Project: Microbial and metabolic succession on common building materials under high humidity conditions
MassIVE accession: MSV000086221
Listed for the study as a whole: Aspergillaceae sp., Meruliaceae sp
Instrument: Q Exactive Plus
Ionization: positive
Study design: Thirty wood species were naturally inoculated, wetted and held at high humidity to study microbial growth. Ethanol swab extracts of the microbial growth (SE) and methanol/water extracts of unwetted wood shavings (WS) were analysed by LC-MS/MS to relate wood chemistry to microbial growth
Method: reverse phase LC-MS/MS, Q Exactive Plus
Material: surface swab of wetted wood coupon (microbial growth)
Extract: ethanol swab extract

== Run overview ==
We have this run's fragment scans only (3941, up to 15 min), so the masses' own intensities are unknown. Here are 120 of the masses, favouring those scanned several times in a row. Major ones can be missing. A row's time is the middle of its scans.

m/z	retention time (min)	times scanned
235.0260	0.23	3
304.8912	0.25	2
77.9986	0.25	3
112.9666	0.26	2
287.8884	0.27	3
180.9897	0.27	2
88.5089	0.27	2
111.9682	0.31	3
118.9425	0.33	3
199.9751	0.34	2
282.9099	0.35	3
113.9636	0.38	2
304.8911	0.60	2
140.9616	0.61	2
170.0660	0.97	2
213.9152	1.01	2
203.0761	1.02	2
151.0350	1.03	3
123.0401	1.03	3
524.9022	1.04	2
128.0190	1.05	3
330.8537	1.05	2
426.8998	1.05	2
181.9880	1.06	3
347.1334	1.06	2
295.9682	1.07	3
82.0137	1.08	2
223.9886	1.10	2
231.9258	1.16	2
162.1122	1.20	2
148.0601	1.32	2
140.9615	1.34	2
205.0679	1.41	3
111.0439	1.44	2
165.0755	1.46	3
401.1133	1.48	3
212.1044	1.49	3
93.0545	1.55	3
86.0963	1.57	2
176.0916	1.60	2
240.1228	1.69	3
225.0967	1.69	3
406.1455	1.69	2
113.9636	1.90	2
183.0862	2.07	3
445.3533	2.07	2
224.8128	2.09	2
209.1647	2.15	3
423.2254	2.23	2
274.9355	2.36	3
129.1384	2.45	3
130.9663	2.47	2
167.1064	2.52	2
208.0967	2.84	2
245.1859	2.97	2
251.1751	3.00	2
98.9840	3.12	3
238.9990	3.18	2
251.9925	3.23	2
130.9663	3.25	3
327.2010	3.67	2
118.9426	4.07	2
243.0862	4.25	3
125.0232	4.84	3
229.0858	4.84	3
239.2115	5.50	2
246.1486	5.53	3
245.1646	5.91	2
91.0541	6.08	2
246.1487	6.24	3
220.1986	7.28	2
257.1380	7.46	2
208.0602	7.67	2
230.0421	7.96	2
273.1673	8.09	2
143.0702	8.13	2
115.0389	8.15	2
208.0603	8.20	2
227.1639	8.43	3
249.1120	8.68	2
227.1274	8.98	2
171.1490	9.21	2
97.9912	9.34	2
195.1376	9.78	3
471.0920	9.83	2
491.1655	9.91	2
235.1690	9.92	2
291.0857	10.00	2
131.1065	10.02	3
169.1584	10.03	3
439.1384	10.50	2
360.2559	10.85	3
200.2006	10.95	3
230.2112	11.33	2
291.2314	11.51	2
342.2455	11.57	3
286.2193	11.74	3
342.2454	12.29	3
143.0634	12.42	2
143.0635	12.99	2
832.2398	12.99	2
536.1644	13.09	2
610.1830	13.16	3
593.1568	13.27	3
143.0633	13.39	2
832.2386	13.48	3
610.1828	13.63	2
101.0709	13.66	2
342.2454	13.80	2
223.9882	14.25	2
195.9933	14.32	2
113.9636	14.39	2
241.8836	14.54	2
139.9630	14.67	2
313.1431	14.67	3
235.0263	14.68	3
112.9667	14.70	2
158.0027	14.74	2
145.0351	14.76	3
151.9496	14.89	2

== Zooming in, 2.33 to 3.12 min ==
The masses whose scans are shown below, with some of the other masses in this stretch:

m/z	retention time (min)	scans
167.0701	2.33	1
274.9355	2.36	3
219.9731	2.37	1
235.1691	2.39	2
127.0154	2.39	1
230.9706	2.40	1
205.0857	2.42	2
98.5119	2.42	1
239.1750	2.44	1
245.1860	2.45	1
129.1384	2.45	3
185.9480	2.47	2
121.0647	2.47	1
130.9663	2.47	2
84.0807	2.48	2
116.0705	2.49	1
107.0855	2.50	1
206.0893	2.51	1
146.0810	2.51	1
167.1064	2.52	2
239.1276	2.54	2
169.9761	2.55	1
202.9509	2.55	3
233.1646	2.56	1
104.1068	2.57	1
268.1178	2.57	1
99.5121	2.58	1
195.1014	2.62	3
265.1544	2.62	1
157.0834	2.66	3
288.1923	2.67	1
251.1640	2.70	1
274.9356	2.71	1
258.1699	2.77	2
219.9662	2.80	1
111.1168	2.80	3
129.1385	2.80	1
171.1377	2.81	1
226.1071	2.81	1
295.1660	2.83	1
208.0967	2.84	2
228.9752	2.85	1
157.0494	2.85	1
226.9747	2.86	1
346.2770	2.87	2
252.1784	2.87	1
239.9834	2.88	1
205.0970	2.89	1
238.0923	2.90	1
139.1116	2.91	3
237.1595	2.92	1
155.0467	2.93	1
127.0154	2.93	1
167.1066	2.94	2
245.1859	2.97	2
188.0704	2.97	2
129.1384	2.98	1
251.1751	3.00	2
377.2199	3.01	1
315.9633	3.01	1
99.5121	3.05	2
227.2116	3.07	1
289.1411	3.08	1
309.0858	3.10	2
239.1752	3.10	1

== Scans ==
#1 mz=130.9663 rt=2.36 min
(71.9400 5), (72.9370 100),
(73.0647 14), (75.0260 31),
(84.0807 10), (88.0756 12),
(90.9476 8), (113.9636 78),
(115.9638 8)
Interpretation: Likely iron adduct ion: FeC2H5NO2+. Estimated probability 0.97.

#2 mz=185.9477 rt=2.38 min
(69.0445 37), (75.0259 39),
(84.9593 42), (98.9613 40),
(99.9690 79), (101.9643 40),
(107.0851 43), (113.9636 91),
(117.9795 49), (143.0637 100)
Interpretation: Likely inorganic or metal-containing ion. Estimated probability 0.80.

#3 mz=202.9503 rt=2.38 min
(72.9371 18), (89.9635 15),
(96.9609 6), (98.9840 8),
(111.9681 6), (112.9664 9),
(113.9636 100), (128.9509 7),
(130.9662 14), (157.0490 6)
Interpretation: Likely inorganic or metal-containing ion. Estimated probability 0.80.

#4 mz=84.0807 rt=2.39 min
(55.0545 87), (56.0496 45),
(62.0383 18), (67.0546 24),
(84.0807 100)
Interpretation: Losses from the precursor: NH3 to 67.0546, C2H4 to 56.0496. Assigned product ions: 56.0496 C3H6N+, 55.0545 C4H7+. Likely formula C5H9N ([M+H]+, ion C5H10N+). Estimated probability 0.83.
Candidates for C5H9N [M+H]+, with the chance of each:
- 1,2,3,6-Tetrahydropyridine, C1=CCNCC1: 0.22
- 1-Piperideine, C1=NCCCC1: 0.15
- 2-propylideneaziridine, CCC=C1CN1: 0.06
- not listed: 0.57

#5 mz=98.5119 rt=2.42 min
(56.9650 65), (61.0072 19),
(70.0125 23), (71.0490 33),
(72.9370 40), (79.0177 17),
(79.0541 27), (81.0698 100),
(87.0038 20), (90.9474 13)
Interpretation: Formula: undetermined. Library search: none.

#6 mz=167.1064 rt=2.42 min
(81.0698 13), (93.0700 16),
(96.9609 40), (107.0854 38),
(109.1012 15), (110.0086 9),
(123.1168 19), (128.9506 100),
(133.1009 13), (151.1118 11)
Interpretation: Losses from the precursor: CO2 to 123.1168, C2H4O2 to 107.0854. Peaks explained: 123.1168 C9H15+, 107.0854 C8H11+, 93.0700 C7H9+. Likely formula C10H14O2 ([M+H]+, ion C10H15O2+). Some main peaks are unassigned, so the spectrum may be mixed.

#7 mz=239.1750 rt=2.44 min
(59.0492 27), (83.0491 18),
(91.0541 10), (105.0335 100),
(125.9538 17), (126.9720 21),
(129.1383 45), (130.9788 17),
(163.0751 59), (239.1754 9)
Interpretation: Fragments: 129.1383 C7H17N2+, 105.0335 C7H5O+, 91.0541 C7H7+, 83.0491 C5H7O+, 59.0492 C3H7O+. Tentative composition C13H23N2O2+. Estimated probability 0.51.

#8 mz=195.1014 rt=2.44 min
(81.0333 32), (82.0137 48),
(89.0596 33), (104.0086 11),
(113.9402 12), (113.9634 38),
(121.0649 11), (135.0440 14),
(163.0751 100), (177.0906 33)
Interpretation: Losses from the precursor: H2O to 177.0906, CH4O to 163.0751. Assigned product ions: 177.0906 C11H13O2+, 163.0751 C10H11O2+, 81.0333 C5H5O+. Likely formula C11H14O3 ([M+H]+, ion C11H15O3+). Estimated probability 0.85.

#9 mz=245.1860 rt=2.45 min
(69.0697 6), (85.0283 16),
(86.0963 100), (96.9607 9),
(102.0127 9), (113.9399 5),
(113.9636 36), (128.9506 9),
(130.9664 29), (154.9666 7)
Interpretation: Assigned ions: 86.0963 C5H12N+, 85.0283 C4H5O2+. Likely formula C12H24N2O3 ([M+H]+, ion C12H25N2O3+). Estimated probability 0.74.
Candidates for C12H24N2O3 [M+H]+, with the chance of each:
- H-Leu-Ile-OH, CCC(C)C(NC(=O)C(N)CC(C)C)C(=O)O: 0.18
- Leucylleucine, CC(C)CC(N)C(=O)NC(CC(C)C)C(=O)O: 0.05
- H-Ile-Leu-OH, CCC(C)C(N)C(=O)NC(CC(C)C)C(=O)O: 0.05
- not listed: 0.72

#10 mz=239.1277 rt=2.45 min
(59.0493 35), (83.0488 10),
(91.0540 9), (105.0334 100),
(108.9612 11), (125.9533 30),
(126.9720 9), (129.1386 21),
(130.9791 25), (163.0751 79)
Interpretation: Fragment formulas: 163.0751 C10H11O2+, 105.0334 C7H5O+, 91.0540 C7H7+, 83.0488 C5H7O+, 59.0493 C3H7O+. Likely formula C13H18O4 ([M+H]+, ion C13H19O4+). Estimated probability 0.81. Class: Benzene and substituted derivatives.

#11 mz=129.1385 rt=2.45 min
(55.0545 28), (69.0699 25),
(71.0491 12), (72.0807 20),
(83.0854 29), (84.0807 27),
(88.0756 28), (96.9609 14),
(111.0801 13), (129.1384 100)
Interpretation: Losses from the precursor: C2H7N to 84.0807. Likely formula C7H16N2 ([M+H]+, ion C7H17N2+).

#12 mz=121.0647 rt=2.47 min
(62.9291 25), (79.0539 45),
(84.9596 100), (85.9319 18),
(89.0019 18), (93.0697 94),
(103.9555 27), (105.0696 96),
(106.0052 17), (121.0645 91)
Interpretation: Losses from the precursor: CO to 93.0697, C2H2O to 79.0539. Assigned ions: 93.0697 C7H9+, 79.0539 C6H7+. The ion is C8H9O+.

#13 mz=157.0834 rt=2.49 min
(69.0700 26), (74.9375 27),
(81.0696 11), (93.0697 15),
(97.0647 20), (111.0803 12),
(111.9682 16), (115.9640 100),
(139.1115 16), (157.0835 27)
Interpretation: Tentative composition C6H14NaO3+. This scan alone may not settle the call. Some main peaks are unassigned, so the spectrum may be mixed.

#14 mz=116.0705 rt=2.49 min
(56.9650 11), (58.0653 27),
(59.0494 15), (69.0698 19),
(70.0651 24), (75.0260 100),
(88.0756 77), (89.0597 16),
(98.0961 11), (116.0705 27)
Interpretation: Losses from the precursor: HCN to 89.0597, CO to 88.0756, CH2O2 to 70.0651. Fragment formulas: 88.0756 C4H10NO+, 58.0653 C3H8N+. Likely formula C5H9NO2 ([M+H]+, ion C5H10NO2+). Estimated probability 0.92.

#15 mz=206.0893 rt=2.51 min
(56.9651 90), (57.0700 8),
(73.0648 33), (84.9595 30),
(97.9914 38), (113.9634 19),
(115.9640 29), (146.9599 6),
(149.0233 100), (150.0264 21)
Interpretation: Tentative composition C12H13O3+. What was isolated is the M+1 isotope of that ion.

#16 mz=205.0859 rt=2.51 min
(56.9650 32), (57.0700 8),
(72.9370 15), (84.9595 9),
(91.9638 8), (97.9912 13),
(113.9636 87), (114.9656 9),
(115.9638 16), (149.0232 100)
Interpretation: Losses from the precursor: C4H8 to 149.0232. Peaks explained: 149.0232 C8H5O3+, 57.0700 C4H9+. Tentative composition C12H13O3+. Some main peaks are unassigned, so the spectrum may be mixed.

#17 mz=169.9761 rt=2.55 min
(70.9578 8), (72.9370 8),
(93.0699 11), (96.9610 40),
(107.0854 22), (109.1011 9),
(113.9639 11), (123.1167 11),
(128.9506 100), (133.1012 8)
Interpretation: Likely iron adduct ion: FeC4H6N2O2+. Estimated probability 0.97.

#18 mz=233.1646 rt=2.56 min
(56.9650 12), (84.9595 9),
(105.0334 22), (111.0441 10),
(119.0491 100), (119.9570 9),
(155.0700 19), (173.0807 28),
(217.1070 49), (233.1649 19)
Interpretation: Assigned ions: 119.0491 C8H7O+, 105.0334 C7H5O+. Likely formula C14H20N2O ([M+H]+, ion C14H21N2O+). Estimated probability 0.75.

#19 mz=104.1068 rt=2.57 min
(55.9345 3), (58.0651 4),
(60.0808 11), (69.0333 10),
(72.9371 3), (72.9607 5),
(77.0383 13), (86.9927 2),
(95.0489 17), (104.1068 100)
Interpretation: Losses from the precursor: C2H6O to 58.0651. Assigned ions: 60.0808 C3H10N+, 58.0651 C3H8N+. The ion is C5H14NO+.

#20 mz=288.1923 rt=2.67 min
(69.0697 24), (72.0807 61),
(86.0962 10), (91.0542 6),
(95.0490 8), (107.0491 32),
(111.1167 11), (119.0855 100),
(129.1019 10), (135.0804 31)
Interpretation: Assigned product ions: 119.0855 C9H11+, 72.0807 C4H10N+. Tentative composition C13H26N3O4+. Estimated probability 0.73.

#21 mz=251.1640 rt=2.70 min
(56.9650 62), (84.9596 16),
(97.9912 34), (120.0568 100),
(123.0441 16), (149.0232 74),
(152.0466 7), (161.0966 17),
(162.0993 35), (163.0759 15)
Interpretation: Assigned ions: 161.0966 C11H13O+, 123.0441 C7H7O2+. Likely formula C15H22O3 ([M+H]+, ion C15H23O3+). Some main peaks are unassigned, so the spectrum may be mixed.

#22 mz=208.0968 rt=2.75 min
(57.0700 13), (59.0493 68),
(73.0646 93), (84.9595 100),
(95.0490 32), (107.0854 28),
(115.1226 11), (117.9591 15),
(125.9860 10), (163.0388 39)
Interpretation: Losses from the precursor: C2H7N to 163.0388. Assigned product ions: 163.0388 C9H7O3+, 73.0646 C4H9O+, 59.0493 C3H7O+. Tentative composition C11H14NO3+. Estimated probability 0.52.

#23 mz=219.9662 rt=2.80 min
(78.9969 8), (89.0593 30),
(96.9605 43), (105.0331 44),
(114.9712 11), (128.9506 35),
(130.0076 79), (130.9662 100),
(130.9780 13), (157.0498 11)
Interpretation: Likely iron adduct ion: FeC5H8O6+. Estimated probability 0.50.

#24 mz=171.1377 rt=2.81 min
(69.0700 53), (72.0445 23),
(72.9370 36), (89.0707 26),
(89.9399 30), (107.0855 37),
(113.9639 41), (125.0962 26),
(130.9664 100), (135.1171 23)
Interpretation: Losses from the precursor: 2 H2O to 135.1171, C2H6O to 125.0962. Fragment formulas: 135.1171 C10H15+, 125.0962 C8H13O+, 107.0855 C8H11+, 69.0700 C5H9+. Likely formula C10H18O2 ([M+H]+, ion C10H19O2+). Some main peaks are unassigned, so the spectrum may be mixed.

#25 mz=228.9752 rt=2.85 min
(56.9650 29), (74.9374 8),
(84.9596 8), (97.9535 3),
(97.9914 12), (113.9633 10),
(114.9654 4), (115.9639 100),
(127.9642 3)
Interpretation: Likely inorganic or metal-containing ion. Estimated probability 0.80.

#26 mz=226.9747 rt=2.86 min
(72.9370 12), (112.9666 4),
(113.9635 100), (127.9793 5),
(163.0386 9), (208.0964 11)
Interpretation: Likely inorganic or metal-containing ion. Estimated probability 0.80.

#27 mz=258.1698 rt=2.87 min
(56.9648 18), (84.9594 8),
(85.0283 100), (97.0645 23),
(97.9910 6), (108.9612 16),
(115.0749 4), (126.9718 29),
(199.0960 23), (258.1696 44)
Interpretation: Losses from the precursor: C3H9N to 199.0960. Tentative composition C13H24NO4+. The call may need more than this one scan. Estimated probability 0.81.

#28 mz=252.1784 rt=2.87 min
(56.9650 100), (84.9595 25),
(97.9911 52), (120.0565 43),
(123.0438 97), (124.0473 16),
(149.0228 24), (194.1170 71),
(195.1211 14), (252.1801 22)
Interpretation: The ion is C14H23N2O2+. What was isolated is the M+1 isotope of that ion.

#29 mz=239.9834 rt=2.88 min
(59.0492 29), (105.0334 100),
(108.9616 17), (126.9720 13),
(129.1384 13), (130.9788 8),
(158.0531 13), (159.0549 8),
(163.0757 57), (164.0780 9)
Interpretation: Formula: undetermined. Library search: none.

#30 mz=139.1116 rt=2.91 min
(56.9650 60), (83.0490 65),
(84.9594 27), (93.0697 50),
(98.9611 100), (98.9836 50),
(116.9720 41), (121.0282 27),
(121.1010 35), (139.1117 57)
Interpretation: Losses from the precursor: H2O to 121.1010, C2H6O to 93.0697, C4H8 to 83.0490. Peaks explained: 121.1010 C9H13+, 93.0697 C7H9+, 83.0490 C5H7O+. The ion is C9H15O+.

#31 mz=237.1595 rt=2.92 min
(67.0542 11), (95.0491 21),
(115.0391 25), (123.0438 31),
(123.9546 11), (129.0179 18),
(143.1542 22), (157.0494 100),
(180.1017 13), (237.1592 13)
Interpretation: Tentative composition C13H21N2O2+. Some main peaks are unassigned, so the spectrum may be mixed.

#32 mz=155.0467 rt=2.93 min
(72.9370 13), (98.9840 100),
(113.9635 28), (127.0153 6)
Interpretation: Losses from the precursor: C4H8 to 98.9840. Fragment formulas: 127.0153 C2H8O4P+, 98.9840 H4O4P+. Likely Diethyl hydrogen phosphate, CCOP(=O)(O)OCC or a close isomer (C4H11O4P, [M+H]+). Estimated probability 0.80.
Candidates for C4H11O4P [M+H]+, with the chance of each:
- Diethyl hydrogen phosphate, CCOP(=O)(O)OCC: 0.45
- not listed: 0.55

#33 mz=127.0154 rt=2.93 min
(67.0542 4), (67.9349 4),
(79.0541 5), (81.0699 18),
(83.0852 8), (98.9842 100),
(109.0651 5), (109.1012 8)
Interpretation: Losses from the precursor: C2H4 to 98.9842. [M+H]+ of C2H7O4P; best candidate, uncertain: Ethyl dihydrogen phosphate, CCOP(=O)(O)O. Estimated probability 0.52.
Candidates for C2H7O4P [M+H]+, with the chance of each:
- Ethyl dihydrogen phosphate, CCOP(=O)(O)O: 0.52
- not listed: 0.48

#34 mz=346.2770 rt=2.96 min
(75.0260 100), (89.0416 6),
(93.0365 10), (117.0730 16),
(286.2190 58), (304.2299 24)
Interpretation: Losses from the precursor: C3H6 to 304.2299. Candidate ion formulas, none certain: C19H40NO2S+, score 0.79. The first would be C19H39NO2S as [M+H]+. Under C19H40NO2S+: fragment formulas: 304.2299 C16H34NO2S+, 286.2190 C16H32NOS+, 75.0260 C3H7S+. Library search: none.

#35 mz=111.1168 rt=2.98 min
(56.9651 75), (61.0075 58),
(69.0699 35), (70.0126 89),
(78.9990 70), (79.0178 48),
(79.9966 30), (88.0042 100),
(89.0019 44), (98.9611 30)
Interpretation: Losses from the precursor: C3H6 to 69.0699. Tentative composition C8H15+. Possibly formed in the source. Some main peaks are unassigned, so the spectrum may be mixed.

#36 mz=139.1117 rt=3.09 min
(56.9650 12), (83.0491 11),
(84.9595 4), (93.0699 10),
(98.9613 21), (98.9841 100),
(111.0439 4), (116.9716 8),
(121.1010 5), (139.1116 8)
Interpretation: Losses from the precursor: C4H8 to 83.0491. The ion is C9H15O+. This scan alone may not settle the call. Some main peaks are unassigned, so the spectrum may be mixed.

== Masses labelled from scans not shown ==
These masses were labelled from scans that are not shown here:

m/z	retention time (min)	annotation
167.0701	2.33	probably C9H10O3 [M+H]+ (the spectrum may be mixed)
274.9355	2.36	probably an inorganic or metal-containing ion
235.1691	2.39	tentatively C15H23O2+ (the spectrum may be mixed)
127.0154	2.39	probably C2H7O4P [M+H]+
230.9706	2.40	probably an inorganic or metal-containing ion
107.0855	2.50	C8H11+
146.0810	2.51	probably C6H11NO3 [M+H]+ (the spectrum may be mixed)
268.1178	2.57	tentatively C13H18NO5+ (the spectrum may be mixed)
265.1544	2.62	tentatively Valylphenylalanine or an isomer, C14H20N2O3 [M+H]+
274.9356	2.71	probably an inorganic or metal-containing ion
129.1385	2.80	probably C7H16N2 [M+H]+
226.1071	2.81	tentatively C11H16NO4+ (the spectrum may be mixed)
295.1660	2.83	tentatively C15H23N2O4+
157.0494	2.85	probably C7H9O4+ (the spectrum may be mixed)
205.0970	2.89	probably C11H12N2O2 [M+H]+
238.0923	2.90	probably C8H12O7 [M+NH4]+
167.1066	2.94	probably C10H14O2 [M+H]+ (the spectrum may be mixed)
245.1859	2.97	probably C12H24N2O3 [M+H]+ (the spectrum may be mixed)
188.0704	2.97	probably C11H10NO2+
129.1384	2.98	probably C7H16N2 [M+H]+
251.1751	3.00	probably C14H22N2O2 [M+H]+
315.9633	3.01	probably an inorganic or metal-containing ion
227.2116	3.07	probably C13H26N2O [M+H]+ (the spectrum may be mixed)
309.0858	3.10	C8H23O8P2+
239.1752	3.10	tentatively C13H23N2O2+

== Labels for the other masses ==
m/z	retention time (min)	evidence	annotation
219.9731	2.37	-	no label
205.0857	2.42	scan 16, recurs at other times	tentatively C12H13O3+ (the spectrum may be mixed) (perhaps background, or a peak's tail)
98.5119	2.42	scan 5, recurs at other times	no label (perhaps background, or a peak's tail)
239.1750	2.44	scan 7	tentatively C13H23N2O2+
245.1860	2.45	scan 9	probably C12H24N2O3 [M+H]+
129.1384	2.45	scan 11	probably C7H16N2 [M+H]+
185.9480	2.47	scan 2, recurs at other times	probably an inorganic or metal-containing ion (perhaps background, or a peak's tail)
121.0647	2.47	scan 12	probably C8H9O+
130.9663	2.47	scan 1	probably an iron adduct ion
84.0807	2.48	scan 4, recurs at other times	probably C5H9N [M+H]+ (perhaps background, or a peak's tail)
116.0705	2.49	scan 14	probably C5H9NO2 [M+H]+
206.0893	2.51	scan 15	perhaps an isotope peak of C12H13O3+
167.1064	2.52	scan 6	probably C10H14O2 [M+H]+ (the spectrum may be mixed)
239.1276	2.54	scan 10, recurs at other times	probably C13H18O4 [M+H]+ (perhaps background, or a peak's tail)
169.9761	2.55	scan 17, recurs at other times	probably an iron adduct ion (perhaps background, or a peak's tail)
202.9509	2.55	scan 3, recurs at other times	probably an inorganic or metal-containing ion (perhaps background, or a peak's tail)
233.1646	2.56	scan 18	probably C14H20N2O [M+H]+
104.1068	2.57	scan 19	probably C5H14NO+
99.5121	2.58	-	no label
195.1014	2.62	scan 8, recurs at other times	probably C11H14O3 [M+H]+ (perhaps background, or a peak's tail)
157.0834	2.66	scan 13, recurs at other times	tentatively C6H14NaO3+ (the spectrum may be mixed) (perhaps background, or a peak's tail)
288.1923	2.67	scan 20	tentatively C13H26N3O4+
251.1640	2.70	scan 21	probably C15H22O3 [M+H]+ (the spectrum may be mixed)
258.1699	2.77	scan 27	tentatively C13H24NO4+
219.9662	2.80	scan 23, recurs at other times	probably an iron adduct ion (perhaps background, or a peak's tail)
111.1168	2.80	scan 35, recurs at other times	tentatively C8H15+ (the spectrum may be mixed) (perhaps background, or a peak's tail)
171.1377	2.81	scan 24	probably C10H18O2 [M+H]+ (the spectrum may be mixed)
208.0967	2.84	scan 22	tentatively C11H14NO3+
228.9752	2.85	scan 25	probably an inorganic or metal-containing ion
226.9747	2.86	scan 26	probably an inorganic or metal-containing ion
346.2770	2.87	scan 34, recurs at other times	no label (perhaps background, or a peak's tail)
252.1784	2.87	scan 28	perhaps an isotope peak of C14H23N2O2+
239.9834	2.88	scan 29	no label
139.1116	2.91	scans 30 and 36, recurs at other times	probably C9H15O+ (perhaps background, or a peak's tail)
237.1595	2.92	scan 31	tentatively C13H21N2O2+ (the spectrum may be mixed)
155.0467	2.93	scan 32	likely Diethyl hydrogen phosphate or an isomer, C4H11O4P [M+H]+, usually a lab contaminant
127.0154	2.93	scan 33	tentatively Ethyl dihydrogen phosphate, C2H7O4P [M+H]+
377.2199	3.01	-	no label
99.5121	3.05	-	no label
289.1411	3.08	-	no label